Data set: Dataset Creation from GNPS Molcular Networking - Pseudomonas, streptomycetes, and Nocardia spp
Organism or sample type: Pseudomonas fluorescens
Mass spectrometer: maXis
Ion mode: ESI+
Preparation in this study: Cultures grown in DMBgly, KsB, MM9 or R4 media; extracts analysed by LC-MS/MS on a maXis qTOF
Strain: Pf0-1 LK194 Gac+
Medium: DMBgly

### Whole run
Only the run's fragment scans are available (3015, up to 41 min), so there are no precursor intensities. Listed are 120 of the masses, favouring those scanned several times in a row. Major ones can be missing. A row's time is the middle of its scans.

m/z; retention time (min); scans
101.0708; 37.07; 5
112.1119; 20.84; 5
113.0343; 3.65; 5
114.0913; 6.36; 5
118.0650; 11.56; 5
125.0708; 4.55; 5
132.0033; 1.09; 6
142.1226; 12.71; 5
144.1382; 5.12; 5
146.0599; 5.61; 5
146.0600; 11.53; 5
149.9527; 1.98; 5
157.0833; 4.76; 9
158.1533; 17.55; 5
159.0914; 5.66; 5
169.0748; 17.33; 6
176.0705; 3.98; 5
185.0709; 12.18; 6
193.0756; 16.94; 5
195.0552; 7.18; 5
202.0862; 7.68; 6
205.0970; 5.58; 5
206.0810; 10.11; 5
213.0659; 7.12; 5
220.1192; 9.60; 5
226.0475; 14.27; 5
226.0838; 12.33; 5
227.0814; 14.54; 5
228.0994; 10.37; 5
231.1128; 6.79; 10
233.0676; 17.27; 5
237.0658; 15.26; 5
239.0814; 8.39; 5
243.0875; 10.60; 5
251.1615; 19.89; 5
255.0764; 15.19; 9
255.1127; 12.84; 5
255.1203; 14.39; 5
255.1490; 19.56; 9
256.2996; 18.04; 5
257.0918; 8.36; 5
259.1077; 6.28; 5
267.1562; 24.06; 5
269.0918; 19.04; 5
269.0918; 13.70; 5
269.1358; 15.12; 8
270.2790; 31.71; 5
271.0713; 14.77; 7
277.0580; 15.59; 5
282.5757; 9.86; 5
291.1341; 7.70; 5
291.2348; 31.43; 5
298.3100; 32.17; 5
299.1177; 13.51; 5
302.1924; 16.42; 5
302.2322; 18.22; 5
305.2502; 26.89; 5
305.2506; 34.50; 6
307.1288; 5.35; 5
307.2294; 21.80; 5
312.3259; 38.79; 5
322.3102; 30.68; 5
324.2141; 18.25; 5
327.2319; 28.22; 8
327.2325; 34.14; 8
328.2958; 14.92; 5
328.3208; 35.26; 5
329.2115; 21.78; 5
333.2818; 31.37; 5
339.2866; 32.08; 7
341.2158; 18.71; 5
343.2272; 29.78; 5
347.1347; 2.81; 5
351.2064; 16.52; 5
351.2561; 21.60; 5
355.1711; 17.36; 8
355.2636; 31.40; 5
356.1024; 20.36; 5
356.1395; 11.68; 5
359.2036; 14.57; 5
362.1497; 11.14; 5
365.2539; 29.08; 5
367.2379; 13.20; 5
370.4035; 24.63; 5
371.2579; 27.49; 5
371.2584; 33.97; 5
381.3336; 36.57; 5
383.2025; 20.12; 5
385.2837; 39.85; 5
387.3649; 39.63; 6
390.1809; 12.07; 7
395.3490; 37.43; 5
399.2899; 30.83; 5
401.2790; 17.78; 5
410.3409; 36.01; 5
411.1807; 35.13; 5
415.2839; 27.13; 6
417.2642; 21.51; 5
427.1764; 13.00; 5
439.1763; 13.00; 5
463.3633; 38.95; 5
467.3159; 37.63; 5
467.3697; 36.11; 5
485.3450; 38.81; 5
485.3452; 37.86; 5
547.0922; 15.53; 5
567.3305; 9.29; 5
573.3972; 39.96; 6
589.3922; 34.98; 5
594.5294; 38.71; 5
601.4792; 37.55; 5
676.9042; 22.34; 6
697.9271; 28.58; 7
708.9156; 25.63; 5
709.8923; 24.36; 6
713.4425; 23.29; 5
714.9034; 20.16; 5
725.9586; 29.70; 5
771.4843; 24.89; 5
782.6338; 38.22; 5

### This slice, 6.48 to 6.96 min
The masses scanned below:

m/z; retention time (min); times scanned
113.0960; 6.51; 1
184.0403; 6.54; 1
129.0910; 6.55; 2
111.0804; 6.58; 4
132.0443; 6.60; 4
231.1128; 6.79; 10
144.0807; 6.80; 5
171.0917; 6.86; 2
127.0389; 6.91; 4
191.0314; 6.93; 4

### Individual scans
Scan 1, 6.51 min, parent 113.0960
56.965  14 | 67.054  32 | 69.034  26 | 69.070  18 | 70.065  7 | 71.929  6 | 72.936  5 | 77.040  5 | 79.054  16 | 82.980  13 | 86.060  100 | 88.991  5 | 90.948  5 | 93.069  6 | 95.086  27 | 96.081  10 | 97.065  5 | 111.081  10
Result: Losses from the precursor: H2O to 95.086, C2H6O to 67.054. Likely formula C7H12O ([M+H]+, ion C7H13O+). Much of the strong signal is not assigned to this ion.

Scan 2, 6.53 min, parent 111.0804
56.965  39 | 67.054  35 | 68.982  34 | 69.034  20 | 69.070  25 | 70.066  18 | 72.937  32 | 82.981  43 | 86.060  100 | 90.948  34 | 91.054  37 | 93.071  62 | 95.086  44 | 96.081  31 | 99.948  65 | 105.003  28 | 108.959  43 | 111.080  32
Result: Losses from the precursor: H2O to 93.071, C2H2O to 69.070, C3H6 to 69.034. Small ions: 95.086 C7H11+, 93.071 C7H9+, 69.070 C5H9+, 69.034 C4H5O+, 67.054 C5H7+. No confident formula. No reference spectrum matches.

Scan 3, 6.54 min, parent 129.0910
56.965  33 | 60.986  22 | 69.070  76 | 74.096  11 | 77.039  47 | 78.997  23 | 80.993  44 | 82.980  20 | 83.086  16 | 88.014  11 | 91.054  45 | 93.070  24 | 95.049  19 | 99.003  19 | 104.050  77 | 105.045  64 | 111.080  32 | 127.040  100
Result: Losses from the precursor: H2O to 111.080, 2 H2O to 93.070, CH2O2 to 83.086, C2H4O2 to 69.070. Peaks explained: 111.080 C7H11O+, 95.049 C6H7O+, 93.070 C7H9+, 83.086 C6H11+, 77.039 C6H5+, 69.070 C5H9+. Likely formula C7H12O2 ([M+H]+, ion C7H13O2+). Much of the strong signal is not assigned to this ion.

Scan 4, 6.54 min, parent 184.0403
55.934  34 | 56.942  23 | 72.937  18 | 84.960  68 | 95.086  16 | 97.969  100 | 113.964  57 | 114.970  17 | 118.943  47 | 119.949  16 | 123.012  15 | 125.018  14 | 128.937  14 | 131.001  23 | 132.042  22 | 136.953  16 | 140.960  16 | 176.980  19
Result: No confident formula. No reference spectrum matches.

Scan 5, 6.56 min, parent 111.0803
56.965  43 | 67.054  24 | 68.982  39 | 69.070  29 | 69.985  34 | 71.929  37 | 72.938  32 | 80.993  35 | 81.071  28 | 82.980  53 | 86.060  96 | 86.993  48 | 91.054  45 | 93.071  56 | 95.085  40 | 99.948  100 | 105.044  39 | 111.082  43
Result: Losses from the precursor: H2O to 93.071, CH2O to 81.071, C2H2O to 69.070. Likely formula C7H10O ([M+H]+, ion C7H11O+). Much of the strong signal is not assigned to this ion.

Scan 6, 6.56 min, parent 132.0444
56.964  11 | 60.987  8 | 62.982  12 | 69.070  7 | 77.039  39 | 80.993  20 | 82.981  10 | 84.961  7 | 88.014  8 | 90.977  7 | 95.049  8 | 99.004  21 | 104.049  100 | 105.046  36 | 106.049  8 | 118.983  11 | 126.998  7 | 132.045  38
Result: Losses from the precursor: CO to 104.049. Tentative composition C8H6NO+. Estimated probability 0.82.

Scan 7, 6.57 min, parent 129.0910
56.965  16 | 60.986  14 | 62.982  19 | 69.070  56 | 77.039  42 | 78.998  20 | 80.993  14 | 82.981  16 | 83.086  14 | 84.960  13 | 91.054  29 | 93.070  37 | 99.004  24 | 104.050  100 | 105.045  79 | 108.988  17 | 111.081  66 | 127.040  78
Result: Losses from the precursor: H2O to 111.081, 2 H2O to 93.070, CH2O2 to 83.086, C2H4O2 to 69.070. Likely formula C7H12O2 ([M+H]+, ion C7H13O2+). Much of the strong signal is not assigned to this ion.

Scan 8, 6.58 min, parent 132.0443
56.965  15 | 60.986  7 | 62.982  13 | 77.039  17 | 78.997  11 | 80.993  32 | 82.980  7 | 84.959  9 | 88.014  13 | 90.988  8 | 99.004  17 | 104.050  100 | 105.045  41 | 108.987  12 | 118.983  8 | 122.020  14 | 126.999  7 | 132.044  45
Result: Losses from the precursor: CO to 104.050. Tentative composition C8H6NO+. Much of the strong signal is not assigned to this ion.

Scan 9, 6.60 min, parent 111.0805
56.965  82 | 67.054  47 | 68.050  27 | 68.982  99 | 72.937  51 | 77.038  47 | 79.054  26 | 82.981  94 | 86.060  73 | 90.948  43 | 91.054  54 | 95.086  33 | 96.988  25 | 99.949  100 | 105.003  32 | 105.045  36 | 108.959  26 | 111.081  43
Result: Losses from the precursor: CH4O to 79.054. Tentative composition C7H11O+. Much of the strong signal is not assigned to this ion.

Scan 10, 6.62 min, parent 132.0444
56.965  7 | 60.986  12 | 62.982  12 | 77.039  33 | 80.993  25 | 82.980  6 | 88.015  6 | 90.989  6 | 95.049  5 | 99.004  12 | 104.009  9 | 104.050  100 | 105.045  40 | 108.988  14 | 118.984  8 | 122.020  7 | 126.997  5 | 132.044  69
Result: Losses from the precursor: CO to 104.050. Tentative composition C8H6NO+. Estimated probability 0.82.

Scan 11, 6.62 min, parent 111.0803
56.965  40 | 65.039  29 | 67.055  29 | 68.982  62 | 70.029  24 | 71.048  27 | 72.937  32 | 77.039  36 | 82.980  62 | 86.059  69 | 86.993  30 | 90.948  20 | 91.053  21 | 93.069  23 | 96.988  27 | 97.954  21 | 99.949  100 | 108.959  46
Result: Losses from the precursor: C2H6O to 65.039. The ion is C7H11O+. Much of the strong signal is not assigned to this ion.

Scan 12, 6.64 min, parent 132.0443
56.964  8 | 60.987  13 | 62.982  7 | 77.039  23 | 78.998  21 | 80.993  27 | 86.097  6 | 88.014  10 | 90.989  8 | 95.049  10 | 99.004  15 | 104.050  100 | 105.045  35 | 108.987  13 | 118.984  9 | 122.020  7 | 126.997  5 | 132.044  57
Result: Losses from the precursor: CO to 104.050. Peaks explained: 104.050 C7H6N+, 77.039 C6H5+. Tentative composition C8H6NO+.

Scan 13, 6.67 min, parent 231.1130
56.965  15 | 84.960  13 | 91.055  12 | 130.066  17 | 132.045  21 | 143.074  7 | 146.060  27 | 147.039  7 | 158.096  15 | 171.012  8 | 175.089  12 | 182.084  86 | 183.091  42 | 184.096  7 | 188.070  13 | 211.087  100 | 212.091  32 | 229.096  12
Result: Likely formula C13H14N2O2 ([M+H]+, ion C13H15N2O2+).

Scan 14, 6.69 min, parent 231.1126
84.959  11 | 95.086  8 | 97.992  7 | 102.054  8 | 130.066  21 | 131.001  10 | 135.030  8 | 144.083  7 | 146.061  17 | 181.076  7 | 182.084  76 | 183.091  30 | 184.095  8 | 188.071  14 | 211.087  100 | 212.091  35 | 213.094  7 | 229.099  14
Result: The ion is C13H15N2O2+. A better scan would help confirm this.

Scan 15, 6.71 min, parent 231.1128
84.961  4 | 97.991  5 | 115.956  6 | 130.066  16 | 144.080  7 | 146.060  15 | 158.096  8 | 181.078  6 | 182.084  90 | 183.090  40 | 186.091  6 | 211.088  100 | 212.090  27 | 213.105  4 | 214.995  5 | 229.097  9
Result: Peaks explained: 158.096 C11H12N+, 146.060 C9H8NO+, 130.066 C9H8N+. Likely formula C13H14N2O2 ([M+H]+, ion C13H15N2O2+).

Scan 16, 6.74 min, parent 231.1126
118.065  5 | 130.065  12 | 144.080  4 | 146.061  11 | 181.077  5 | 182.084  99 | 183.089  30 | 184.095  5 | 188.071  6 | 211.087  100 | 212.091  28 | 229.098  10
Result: The ion is C13H15N2O2+.

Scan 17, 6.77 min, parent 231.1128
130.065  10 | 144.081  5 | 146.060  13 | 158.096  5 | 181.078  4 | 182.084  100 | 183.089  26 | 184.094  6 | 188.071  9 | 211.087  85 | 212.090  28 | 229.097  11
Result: The ion is C13H15N2O2+.

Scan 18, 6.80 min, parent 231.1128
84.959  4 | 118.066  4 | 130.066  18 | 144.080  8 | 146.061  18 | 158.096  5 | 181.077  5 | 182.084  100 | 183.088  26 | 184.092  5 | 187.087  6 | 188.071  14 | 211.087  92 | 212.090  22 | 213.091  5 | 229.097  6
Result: Peaks explained: 188.071 C11H10NO2+, 146.061 C9H8NO+, 130.066 C9H8N+. The ion is C13H15N2O2+. Estimated probability 0.99.

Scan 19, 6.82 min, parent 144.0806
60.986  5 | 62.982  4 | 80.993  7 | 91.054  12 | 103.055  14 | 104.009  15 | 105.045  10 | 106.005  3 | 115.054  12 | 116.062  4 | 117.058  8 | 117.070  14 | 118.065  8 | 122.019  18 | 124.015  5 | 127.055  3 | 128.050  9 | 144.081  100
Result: Losses from the precursor: NH3 to 127.055, HCN to 117.070. The ion is C10H10N+. Estimated probability 0.93.

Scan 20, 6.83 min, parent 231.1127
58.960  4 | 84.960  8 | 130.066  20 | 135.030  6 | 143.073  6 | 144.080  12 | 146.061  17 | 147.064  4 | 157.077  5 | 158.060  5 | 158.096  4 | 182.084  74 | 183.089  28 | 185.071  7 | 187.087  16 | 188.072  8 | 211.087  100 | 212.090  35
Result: Likely formula C13H14N2O2 ([M+H]+, ion C13H15N2O2+).

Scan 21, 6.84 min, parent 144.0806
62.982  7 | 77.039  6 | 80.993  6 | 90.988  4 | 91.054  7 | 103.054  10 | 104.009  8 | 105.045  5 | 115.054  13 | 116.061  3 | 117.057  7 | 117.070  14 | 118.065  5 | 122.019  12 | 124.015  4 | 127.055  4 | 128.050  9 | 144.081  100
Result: Fragments: 128.050 C9H6N+, 117.070 C9H9+, 115.054 C9H7+, 103.054 C8H7+, 91.054 C7H7+, 77.039 C6H5+. The ion is C10H10N+. Estimated probability 0.93.

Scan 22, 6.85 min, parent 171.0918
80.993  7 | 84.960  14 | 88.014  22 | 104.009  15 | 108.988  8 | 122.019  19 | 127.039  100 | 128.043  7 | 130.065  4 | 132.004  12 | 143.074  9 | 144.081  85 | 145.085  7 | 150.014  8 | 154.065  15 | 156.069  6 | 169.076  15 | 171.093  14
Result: Losses from the precursor: NH3 to 154.065, HCN to 144.081. The ion is C11H11N2+. A better scan would help confirm this. Much of the strong signal is not assigned to this ion.

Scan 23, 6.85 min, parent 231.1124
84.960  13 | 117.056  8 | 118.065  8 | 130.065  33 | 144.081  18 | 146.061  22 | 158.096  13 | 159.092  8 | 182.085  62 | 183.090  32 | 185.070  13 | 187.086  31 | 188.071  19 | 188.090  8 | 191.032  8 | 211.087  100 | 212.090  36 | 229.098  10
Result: Likely formula C13H14N2O2 ([M+H]+, ion C13H15N2O2+). Estimated probability 0.80.

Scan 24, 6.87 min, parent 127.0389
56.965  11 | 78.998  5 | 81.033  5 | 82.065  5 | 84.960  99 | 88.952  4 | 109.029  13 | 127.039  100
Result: Losses from the precursor: H2O to 109.029. Tentative composition C6H7O3+.

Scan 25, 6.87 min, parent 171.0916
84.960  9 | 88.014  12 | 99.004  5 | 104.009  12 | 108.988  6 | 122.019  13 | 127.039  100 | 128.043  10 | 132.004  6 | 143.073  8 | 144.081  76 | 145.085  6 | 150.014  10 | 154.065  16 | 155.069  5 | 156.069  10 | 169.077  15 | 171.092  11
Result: Losses from the precursor: NH3 to 154.065, HCN to 144.081. The ion is C11H11N2+. A better scan would help confirm this. Much of the strong signal is not assigned to this ion.

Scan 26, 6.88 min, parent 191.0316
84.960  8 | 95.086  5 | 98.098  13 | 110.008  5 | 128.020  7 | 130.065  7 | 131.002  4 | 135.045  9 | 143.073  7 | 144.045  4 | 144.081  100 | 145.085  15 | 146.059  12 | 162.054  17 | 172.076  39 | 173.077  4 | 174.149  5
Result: No confident formula. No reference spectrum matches.

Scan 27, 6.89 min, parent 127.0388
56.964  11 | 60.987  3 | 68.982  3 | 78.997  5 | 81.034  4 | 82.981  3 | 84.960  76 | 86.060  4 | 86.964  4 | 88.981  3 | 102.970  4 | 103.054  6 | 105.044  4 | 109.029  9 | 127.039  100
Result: Losses from the precursor: H2O to 109.029. Peaks explained: 109.029 C6H5O2+, 81.034 C5H5O+. Tentative composition C6H7O3+.

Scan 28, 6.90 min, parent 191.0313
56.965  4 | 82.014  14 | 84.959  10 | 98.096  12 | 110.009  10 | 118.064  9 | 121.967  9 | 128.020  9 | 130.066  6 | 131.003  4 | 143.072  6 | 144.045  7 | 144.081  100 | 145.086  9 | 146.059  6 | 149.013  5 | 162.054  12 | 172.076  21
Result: No confident formula. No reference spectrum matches.

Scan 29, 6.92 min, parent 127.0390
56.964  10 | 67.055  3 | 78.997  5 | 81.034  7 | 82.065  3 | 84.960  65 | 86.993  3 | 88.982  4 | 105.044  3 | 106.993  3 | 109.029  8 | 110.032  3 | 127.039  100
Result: Losses from the precursor: H2O to 109.029, CH2O2 to 81.034. Tentative composition C6H7O3+.

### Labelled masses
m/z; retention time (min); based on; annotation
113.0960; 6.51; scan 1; probably C7H12O [M+H]+ (the spectrum may be mixed)
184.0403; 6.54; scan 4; unknown
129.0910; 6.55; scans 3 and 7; probably C7H12O2 [M+H]+ (the spectrum may be mixed)
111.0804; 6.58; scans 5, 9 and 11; probably C7H10O [M+H]+ (the spectrum may be mixed)
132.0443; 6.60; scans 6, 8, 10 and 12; tentatively C8H6NO+
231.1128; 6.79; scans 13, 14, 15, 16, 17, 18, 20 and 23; probably C13H14N2O2 [M+H]+
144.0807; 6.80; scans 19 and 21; C10H10N+
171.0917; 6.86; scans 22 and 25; probably C11H11N2+ (the spectrum may be mixed)
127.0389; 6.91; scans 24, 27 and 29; tentatively C6H7O3+
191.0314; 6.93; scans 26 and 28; unknown